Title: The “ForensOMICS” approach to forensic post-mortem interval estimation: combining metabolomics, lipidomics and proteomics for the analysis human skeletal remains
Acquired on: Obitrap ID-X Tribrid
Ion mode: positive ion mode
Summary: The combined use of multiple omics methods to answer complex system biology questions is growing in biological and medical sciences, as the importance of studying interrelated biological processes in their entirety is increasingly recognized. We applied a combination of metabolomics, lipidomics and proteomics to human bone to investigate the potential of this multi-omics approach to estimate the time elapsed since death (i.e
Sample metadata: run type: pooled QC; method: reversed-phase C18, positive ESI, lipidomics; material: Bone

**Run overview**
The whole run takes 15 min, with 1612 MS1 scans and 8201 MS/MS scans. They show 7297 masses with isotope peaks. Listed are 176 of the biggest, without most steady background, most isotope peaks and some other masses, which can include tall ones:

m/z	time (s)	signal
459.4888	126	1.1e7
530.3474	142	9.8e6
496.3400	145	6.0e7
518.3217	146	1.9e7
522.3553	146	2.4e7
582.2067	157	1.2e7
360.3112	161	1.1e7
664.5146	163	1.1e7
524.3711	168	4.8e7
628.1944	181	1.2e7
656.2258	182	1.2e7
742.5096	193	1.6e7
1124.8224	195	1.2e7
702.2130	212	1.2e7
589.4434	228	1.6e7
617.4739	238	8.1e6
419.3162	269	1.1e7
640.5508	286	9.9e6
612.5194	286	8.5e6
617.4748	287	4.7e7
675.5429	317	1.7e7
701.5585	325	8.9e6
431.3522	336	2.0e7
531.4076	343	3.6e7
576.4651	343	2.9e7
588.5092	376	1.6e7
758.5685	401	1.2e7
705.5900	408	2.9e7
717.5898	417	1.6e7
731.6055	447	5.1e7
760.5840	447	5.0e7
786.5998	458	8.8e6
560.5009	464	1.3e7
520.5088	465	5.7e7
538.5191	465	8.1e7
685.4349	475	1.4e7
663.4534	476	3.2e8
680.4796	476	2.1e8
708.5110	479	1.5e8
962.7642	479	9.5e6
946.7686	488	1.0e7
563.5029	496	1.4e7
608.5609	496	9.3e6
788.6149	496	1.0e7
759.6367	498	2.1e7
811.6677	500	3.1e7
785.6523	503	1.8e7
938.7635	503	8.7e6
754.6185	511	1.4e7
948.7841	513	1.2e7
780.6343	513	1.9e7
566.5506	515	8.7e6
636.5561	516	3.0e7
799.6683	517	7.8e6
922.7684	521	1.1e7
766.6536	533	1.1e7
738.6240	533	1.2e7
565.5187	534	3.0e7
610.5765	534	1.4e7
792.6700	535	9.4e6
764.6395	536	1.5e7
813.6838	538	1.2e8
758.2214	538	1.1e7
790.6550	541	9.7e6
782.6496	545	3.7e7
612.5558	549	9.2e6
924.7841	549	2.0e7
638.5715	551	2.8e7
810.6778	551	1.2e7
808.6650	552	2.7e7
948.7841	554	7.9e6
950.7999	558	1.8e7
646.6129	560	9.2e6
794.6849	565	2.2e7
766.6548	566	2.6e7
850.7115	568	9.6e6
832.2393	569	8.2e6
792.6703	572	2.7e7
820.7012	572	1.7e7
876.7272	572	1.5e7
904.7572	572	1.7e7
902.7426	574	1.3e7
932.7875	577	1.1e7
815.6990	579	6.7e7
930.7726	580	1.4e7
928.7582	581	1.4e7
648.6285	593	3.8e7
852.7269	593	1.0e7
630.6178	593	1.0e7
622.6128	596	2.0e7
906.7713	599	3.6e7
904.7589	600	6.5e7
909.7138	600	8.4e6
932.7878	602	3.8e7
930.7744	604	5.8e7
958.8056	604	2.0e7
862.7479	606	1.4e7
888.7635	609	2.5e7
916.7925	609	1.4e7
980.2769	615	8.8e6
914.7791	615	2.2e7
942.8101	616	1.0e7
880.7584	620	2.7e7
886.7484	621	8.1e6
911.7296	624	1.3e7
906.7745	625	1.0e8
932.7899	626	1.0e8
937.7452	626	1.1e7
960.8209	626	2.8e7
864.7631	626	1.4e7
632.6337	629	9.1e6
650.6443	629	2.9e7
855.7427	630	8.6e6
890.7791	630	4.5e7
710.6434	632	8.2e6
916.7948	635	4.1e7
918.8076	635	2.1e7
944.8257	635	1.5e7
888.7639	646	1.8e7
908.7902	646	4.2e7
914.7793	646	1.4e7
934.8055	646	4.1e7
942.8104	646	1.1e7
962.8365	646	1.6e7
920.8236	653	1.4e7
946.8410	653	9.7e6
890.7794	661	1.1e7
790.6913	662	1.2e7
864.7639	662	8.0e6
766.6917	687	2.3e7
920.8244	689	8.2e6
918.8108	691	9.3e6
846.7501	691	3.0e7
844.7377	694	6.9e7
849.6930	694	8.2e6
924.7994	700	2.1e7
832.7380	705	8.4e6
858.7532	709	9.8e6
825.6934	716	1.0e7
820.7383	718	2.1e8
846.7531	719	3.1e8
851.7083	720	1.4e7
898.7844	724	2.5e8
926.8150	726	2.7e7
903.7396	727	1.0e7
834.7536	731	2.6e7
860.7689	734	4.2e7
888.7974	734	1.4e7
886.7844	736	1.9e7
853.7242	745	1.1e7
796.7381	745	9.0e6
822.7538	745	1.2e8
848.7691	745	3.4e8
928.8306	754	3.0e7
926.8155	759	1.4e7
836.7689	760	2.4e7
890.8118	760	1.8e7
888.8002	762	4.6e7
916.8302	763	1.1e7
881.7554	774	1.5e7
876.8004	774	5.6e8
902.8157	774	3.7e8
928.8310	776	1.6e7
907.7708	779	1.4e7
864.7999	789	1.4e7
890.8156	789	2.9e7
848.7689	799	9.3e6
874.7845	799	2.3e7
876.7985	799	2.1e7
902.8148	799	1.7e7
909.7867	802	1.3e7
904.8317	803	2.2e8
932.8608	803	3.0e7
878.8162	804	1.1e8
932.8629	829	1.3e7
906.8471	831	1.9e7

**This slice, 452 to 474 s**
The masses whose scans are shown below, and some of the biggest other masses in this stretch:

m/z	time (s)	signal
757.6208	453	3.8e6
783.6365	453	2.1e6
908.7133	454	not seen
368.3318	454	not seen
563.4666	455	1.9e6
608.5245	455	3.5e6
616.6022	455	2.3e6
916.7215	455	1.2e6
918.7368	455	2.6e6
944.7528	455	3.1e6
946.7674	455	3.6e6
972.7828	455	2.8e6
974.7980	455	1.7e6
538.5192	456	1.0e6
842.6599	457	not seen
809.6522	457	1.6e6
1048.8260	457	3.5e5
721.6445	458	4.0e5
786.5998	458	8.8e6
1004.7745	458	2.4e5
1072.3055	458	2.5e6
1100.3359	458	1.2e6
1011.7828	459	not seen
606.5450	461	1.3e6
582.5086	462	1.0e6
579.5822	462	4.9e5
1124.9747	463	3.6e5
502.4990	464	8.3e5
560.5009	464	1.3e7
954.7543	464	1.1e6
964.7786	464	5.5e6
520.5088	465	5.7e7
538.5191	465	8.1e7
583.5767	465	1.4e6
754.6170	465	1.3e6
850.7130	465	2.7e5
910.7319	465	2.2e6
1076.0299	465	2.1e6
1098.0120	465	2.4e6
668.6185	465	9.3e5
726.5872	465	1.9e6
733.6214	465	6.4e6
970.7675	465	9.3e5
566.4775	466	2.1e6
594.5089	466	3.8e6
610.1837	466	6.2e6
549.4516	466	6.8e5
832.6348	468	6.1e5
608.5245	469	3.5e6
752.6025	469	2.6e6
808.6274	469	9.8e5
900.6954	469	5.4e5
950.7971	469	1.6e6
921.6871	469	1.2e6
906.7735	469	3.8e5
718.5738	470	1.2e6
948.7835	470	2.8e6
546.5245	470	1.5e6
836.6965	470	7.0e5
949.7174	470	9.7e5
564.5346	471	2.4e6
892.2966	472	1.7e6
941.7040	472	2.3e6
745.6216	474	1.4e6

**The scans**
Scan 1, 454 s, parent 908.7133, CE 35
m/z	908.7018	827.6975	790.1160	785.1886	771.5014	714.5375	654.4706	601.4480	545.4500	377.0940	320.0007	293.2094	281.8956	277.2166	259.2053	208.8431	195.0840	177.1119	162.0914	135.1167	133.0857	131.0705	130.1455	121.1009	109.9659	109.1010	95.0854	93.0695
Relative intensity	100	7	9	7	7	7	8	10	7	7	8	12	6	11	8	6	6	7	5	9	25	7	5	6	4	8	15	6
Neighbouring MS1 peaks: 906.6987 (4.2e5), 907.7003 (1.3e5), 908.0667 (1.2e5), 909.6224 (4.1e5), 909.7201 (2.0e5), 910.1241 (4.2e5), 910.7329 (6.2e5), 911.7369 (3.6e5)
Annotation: Small ions: 135.1167 C10H15+, 131.0705 C6H11O3+, 121.1009 C9H13+, 109.1010 C8H13+, 95.0854 C7H11+, 93.0695 C7H9+. No confident formula. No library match.

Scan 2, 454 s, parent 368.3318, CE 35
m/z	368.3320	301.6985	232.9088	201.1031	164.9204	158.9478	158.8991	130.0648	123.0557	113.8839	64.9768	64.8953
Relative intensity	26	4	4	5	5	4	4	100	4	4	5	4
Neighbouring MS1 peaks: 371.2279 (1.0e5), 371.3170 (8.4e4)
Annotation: Small ions: 130.0648 C9H8N+. Tentative formulas, best first: C26H42N+, score 0.13. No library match.

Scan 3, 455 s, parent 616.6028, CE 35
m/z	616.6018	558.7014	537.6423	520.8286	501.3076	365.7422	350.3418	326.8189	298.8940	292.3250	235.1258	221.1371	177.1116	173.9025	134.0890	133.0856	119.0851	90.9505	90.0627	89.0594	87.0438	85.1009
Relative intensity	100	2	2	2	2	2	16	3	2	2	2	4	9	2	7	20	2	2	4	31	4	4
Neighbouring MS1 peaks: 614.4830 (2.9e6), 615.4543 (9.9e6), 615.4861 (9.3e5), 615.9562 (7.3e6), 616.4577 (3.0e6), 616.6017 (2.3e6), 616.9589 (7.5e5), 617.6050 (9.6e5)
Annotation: Ion formula C41H78NO2+; adduct and structure open. This scan alone may not settle the call. Confidence 0.97. The spectrum may be mixed.
Assigned peaks:
- 85.1009 C6H13+
- 87.0438 C4H7O2+
- 119.0851 C9H11+
- 350.3418 C23H44NO+
- 616.6018 C41H78NO2+ precursor

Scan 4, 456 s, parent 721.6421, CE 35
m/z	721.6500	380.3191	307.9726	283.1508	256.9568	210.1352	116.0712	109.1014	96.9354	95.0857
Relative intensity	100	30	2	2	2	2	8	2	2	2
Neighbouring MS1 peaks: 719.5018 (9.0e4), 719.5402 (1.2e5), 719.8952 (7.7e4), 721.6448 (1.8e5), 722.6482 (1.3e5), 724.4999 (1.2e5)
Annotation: Small ions: 109.1014 C8H13+, 95.0857 C7H11+. No confident formula. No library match.

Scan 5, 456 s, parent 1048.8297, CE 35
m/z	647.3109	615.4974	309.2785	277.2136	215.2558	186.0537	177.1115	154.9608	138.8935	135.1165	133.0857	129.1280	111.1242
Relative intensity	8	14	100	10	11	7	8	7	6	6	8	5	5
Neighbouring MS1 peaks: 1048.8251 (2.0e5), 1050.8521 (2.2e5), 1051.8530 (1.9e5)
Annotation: Small ions: 135.1165 C10H15+. No confident formula. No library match.

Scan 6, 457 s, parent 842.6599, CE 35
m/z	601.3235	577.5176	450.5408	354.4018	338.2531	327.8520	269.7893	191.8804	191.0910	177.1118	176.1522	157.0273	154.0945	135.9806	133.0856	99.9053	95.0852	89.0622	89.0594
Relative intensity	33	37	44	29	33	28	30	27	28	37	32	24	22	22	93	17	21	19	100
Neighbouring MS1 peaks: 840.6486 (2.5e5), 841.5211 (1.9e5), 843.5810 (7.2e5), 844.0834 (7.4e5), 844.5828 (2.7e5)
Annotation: Tentative composition C48H93NO8P+. This scan alone may not settle the call. Confidence 0.74.
Assigned peaks:
- 95.0852 C7H11+
- 191.0910 C8H15O5+
- 577.5176 C37H69O4+

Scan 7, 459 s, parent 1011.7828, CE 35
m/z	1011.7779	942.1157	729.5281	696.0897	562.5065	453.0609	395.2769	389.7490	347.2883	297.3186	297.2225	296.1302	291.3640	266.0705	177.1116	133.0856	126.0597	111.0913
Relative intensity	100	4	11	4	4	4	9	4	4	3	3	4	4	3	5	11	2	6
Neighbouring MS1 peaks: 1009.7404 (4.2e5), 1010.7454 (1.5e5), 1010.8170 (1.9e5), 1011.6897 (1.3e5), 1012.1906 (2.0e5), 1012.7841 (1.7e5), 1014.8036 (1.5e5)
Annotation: Small ions: 111.0913 C6H11N2+. No confident formula. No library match.

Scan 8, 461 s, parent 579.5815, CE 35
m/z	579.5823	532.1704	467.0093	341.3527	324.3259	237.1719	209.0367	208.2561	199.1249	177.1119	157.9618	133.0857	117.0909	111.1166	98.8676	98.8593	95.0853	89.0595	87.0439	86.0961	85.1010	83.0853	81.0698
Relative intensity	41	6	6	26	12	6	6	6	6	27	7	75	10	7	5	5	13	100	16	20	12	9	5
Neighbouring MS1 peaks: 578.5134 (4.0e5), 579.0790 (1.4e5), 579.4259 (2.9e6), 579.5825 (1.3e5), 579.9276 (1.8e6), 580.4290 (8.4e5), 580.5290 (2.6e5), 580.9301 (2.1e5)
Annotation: C37H75N2O2+; most likely C37H74N2O2 as [M+H]+. No structure assigned. Confidence 0.73. The spectrum may be mixed.
Chance of each structure for C37H74N2O2 [M+H]+:
- CCCCCCCCCCCCCCCC(=O)NCCCCCNC(=O)CCCCCCCCCCCCCCC (in silico), p=0.18
- not listed, p=0.82
Assigned peaks:
- 81.0698 C6H9+
- 83.0853 C6H11+
- 85.1010 C6H13+
- 86.0961 C5H12N+
- 87.0439 C4H7O2+
- 95.0853 C7H11+
- 111.1166 C8H15+
- 117.0909 C6H13O2+
- 324.3259 C21H42NO+
- 341.3527 C21H45N2O+
- 579.5823 C37H75N2O2+ precursor

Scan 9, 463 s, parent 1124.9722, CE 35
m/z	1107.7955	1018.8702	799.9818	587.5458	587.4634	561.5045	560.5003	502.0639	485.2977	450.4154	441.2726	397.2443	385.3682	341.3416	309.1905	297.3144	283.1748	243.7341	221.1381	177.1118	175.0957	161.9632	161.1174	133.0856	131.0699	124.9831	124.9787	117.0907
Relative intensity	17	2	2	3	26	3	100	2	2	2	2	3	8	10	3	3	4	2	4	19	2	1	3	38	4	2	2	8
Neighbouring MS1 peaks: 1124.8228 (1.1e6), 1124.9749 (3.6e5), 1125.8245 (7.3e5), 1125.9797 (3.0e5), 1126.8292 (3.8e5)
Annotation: Small ions: 117.0907 C6H13O2+. No confident formula. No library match. The spectrum may be mixed.

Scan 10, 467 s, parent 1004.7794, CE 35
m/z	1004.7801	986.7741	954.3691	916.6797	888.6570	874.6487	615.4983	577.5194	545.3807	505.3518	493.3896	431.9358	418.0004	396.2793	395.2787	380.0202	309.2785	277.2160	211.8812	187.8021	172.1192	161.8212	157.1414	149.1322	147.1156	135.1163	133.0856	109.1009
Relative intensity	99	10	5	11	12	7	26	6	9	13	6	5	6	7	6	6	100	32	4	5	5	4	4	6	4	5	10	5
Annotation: Small ions: 149.1322 C11H17+, 135.1163 C10H15+, 109.1009 C8H13+. No confident formula. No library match.

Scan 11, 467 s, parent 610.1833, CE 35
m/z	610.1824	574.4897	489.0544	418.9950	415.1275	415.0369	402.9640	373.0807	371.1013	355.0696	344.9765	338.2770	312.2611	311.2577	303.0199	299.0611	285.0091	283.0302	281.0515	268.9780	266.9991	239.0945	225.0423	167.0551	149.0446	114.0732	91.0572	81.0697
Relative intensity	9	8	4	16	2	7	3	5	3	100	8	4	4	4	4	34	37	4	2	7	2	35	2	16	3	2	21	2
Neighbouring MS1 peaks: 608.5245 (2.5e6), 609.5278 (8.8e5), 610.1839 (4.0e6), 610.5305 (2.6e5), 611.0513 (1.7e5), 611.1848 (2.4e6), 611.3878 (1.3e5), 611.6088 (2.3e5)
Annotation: Likely siloxane background ion. Confidence 0.95.

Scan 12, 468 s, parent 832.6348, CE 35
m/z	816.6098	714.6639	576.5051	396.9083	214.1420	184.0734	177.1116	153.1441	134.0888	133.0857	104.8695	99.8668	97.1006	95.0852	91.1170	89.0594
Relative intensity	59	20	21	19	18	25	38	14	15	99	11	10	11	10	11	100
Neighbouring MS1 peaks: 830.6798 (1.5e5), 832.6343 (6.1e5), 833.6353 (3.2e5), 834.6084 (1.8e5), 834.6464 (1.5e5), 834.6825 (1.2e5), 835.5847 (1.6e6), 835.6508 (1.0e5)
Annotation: Tentatively CCCCCCCCCCCCCCCCOCCOCCOCCOCCOCCOCCOCCOCCOCCOCCOCCOCCOCCO or a related isomer (C42H86O14, [M+NH4]+). Confidence 0.52.
Assigned peaks:
- 89.0594 C4H9O2+
- 95.0852 C7H11+
- 97.1006 C7H13+

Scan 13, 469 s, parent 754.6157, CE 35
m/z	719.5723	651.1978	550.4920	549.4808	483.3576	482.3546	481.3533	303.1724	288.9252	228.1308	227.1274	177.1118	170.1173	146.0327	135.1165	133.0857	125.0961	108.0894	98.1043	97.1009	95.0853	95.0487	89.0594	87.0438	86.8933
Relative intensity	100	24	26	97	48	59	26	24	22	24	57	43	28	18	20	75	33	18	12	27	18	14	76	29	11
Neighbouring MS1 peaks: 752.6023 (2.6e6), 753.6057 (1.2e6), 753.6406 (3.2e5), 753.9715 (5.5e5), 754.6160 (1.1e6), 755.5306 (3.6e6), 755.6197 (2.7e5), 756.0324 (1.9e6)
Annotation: Tentative composition C44H84NO8+. This scan alone may not settle the call. Confidence 0.74.
Assigned peaks:
- 87.0438 C4H7O2+
- 95.0487 C6H7O+
- 95.0853 C7H11+
- 97.1009 C7H13+
- 125.0961 C8H13O+
- 135.1165 C10H15+
- 170.1173 C9H16NO2+
- 227.1274 C12H19O4+
- 303.1724 C22H23O+
- 481.3533 C28H49O6+

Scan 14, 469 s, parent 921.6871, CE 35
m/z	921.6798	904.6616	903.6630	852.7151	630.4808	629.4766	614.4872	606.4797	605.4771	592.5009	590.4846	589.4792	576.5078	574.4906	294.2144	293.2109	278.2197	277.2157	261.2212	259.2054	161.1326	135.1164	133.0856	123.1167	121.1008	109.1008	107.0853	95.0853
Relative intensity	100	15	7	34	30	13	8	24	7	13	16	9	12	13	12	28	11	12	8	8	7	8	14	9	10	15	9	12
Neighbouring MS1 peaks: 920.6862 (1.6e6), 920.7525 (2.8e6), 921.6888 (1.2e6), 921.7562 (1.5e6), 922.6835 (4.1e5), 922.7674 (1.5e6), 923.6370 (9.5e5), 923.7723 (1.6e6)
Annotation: Mass differences fit NH3 to 904.6616. Small ions: 161.1326 C12H17+, 135.1164 C10H15+, 123.1167 C9H15+, 121.1008 C9H13+, 109.1008 C8H13+, 107.0853 C8H11+, 95.0853 C7H11+. No confident formula. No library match. The spectrum may be mixed.

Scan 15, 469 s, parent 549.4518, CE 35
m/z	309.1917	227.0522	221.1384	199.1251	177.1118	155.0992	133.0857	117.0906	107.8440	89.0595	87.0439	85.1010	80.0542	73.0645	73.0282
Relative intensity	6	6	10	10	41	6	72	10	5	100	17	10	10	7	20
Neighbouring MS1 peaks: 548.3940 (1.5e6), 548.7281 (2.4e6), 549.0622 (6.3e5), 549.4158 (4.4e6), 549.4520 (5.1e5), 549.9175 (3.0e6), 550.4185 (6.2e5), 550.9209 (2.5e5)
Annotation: Tentative composition C34H61O5+. This ion alone may not settle the call. Confidence 0.58. The spectrum may be mixed.
Assigned peaks:
- 73.0282 C3H5O2+
- 73.0645 C4H9O+
- 85.1010 C6H13+
- 87.0439 C4H7O2+
- 117.0906 C6H13O2+

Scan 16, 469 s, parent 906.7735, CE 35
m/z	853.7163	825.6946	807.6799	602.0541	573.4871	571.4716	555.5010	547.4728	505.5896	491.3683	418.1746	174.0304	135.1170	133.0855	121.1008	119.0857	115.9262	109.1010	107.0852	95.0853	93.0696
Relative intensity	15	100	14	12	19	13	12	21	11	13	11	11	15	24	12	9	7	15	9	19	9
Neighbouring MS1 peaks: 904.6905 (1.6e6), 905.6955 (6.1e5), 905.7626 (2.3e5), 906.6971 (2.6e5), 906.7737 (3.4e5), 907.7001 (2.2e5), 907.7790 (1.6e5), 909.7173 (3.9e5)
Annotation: Tentative composition C55H104NO8+.
Assigned peaks:
- 93.0696 C7H9+
- 95.0853 C7H11+
- 107.0852 C8H11+
- 109.1010 C8H13+
- 119.0857 C9H11+
- 121.1008 C9H13+
- 135.1170 C10H15+
- 174.0304 C10H6O3+•
- 491.3683 C37H47+
- 547.4728 C35H63O4+
- 555.5010 C37H65NO2+•
- 573.4871 C37H65O4+
- 825.6946 C53H93O6+

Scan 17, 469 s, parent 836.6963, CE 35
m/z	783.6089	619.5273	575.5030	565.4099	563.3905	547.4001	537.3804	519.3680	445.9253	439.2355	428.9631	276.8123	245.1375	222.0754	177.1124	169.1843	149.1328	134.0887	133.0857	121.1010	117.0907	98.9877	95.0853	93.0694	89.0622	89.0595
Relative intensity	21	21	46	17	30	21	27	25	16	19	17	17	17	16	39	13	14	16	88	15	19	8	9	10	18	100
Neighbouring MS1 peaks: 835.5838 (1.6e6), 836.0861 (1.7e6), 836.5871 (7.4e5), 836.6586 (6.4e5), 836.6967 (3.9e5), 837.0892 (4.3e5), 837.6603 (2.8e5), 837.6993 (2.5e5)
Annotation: Tentative composition C50H94NO8+. The spectrum may be mixed.
Assigned peaks:
- 93.0694 C7H9+
- 95.0853 C7H11+
- 117.0907 C6H13O2+
- 121.1010 C9H13+
- 149.1328 C11H17+
- 222.0754 C11H12NO4+
- 245.1375 C12H21O5+
- 565.4099 C33H57O7+
- 575.5030 C37H67O4+
- 619.5273 C39H71O5+

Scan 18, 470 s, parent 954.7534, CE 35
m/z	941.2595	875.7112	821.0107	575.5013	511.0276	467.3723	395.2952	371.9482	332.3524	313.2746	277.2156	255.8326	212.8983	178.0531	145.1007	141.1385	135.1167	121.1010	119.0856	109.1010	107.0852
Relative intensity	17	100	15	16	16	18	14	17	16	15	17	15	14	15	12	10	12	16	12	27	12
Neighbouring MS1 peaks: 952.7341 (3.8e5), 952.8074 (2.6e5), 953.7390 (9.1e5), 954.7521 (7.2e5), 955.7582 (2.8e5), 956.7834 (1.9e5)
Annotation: Tentative composition C62H100NO6+.
Assigned peaks:
- 107.0852 C8H11+
- 109.1010 C8H13+
- 119.0856 C9H11+
- 121.1010 C9H13+
- 135.1167 C10H15+
- 145.1007 C11H13+
- 277.2156 C18H29O2+
- 313.2746 C22H35N+•
- 395.2952 C27H39O2+
- 467.3723 C28H51O5+
- 575.5013 C37H67O4+
- 875.7112 C57H95O6+

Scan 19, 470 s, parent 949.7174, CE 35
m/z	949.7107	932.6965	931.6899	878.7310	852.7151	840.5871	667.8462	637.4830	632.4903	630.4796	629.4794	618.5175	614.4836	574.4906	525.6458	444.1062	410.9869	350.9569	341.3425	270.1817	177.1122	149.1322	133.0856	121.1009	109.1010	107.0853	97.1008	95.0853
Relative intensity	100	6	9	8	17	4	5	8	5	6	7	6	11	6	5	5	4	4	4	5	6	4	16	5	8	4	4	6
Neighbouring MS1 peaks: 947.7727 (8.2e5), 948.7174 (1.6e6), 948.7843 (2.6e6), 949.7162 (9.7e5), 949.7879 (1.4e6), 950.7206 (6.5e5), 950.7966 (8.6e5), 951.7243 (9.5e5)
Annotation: Small ions: 149.1322 C11H17+, 121.1009 C9H13+, 109.1010 C8H13+, 107.0853 C8H11+, 97.1008 C7H13+, 95.0853 C7H11+. No confident formula. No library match. The spectrum may be mixed.

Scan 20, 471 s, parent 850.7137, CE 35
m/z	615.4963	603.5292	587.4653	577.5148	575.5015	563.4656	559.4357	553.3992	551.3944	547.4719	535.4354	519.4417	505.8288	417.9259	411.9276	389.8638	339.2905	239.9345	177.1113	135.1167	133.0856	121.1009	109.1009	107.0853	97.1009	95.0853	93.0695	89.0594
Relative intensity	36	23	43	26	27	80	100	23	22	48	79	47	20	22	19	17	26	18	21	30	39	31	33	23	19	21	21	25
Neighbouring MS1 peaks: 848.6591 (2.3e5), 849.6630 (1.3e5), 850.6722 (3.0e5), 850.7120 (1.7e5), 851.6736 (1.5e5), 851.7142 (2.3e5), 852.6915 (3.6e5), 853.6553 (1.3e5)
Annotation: Small ions: 135.1167 C10H15+, 121.1009 C9H13+, 109.1009 C8H13+, 107.0853 C8H11+, 97.1009 C7H13+, 95.0853 C7H11+, 93.0695 C7H9+, 89.0594 C4H9O2+. No confident formula. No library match. The spectrum may be mixed.

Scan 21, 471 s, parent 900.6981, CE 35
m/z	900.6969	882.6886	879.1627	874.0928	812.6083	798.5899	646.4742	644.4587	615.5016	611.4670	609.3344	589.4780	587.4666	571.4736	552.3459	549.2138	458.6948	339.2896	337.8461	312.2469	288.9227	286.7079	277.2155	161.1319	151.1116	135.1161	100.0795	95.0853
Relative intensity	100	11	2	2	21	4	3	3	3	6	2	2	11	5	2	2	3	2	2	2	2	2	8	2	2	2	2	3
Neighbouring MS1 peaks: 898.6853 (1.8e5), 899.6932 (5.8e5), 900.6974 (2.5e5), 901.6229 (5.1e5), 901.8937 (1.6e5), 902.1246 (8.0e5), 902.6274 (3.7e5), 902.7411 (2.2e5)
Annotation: Mass differences fit H2O to 882.6886. Small ions: 161.1319 C12H17+, 151.1116 C10H15O+, 135.1161 C10H15+, 95.0853 C7H11+. No confident formula. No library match.

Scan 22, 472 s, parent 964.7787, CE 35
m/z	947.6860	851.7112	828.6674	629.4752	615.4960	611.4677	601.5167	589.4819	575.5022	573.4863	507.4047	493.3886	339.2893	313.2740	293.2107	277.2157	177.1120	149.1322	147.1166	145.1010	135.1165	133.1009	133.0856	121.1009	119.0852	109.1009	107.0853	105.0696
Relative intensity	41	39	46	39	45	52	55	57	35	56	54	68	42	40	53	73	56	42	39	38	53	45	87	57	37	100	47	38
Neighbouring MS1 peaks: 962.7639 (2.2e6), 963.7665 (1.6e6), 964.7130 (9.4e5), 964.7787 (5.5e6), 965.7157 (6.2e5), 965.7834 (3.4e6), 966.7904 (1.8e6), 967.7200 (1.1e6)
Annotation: Small ions: 149.1322 C11H17+, 147.1166 C11H15+, 145.1010 C11H13+, 135.1165 C10H15+, 121.1009 C9H13+, 119.0852 C9H11+, 109.1009 C8H13+, 107.0853 C8H11+, 105.0696 C8H9+. No confident formula. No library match.

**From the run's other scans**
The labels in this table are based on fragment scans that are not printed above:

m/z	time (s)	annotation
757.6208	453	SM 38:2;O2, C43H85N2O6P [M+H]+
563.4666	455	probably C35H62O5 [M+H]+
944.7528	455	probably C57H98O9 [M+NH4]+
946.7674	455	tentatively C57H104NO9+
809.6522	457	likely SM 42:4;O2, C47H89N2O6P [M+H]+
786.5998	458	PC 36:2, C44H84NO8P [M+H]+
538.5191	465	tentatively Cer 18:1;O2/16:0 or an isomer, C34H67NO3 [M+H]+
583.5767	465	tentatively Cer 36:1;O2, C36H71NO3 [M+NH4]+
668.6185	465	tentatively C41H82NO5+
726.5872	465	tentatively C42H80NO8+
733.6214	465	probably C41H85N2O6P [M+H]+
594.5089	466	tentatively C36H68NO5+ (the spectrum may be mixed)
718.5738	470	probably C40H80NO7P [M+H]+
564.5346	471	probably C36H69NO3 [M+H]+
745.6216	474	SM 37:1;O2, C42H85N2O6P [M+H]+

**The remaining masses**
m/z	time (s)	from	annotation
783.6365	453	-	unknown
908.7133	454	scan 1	unknown
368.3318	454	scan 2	unknown
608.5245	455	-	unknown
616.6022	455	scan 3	probably C41H78NO2+ (the spectrum may be mixed)
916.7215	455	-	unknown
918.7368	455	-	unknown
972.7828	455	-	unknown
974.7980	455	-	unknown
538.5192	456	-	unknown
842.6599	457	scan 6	tentatively C48H93NO8P+ (not in the survey scan, so doubtful)
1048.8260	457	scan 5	unknown
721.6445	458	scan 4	unknown
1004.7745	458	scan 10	unknown
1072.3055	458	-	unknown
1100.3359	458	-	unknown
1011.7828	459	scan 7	unknown
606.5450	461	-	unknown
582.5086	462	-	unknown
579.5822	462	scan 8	probably C37H74N2O2 [M+H]+ (the spectrum may be mixed)
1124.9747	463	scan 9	unknown
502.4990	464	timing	probably [M+H-2H2O]+ of the molecule that gives 538.5191 (tentatively Cer 18:1;O2/16:0 or an isomer)
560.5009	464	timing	probably [M+Na]+ of the molecule that gives 538.5191 (tentatively Cer 18:1;O2/16:0 or an isomer)
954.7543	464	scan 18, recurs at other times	tentatively C62H100NO6+ (perhaps background, or a peak's tail)
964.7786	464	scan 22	unknown
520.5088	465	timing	probably [M+H-H2O]+ of the molecule that gives 538.5191 (tentatively Cer 18:1;O2/16:0 or an isomer)
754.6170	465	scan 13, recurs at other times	tentatively C44H84NO8+ (perhaps background, or a peak's tail)
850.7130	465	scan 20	unknown
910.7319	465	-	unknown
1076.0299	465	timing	probably [2M+H]+ of the molecule that gives 538.5191 (tentatively Cer 18:1;O2/16:0 or an isomer)
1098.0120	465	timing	probably [2M+Na]+ of the molecule that gives 538.5191 (tentatively Cer 18:1;O2/16:0 or an isomer)
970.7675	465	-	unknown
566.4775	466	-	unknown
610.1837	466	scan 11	probably a siloxane background ion
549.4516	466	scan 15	tentatively C34H61O5+ (the spectrum may be mixed)
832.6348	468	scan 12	tentatively CCCCCCCCCCCCCCCCOCCOCCOCCOCCOCCOCCOCCOCCOCCOCCOCCOCCOCCO or an isomer, C42H86O14 [M+NH4]+, usually a lab contaminant
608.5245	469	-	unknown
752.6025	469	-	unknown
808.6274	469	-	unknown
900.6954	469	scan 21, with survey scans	probably an isotope peak of 899.6930
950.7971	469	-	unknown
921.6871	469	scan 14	unknown
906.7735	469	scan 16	tentatively C55H104NO8+
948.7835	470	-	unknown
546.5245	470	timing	probably [M+H-H2O]+ of the molecule that gives 564.5346 (C36H69NO3)
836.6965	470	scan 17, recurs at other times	tentatively C50H94NO8+ (the spectrum may be mixed) (perhaps background, or a peak's tail)
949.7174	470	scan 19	unknown
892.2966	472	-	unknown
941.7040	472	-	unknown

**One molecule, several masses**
- At 465 s, 6 masses probably come from one molecule, tentatively Cer 18:1;O2/16:0 or an isomer (C34H67NO3): 538.5191 [M+H]+, 560.5009 [M+Na]+, 520.5088 [M+H-H2O]+, 502.4990 [M+H-2H2O]+, 1076.0299 [2M+H]+ and 1098.0120 [2M+Na]+.
- At 471 s, 2 masses probably come from one molecule, C36H69NO3: 564.5346 [M+H]+ and 546.5245 [M+H-H2O]+.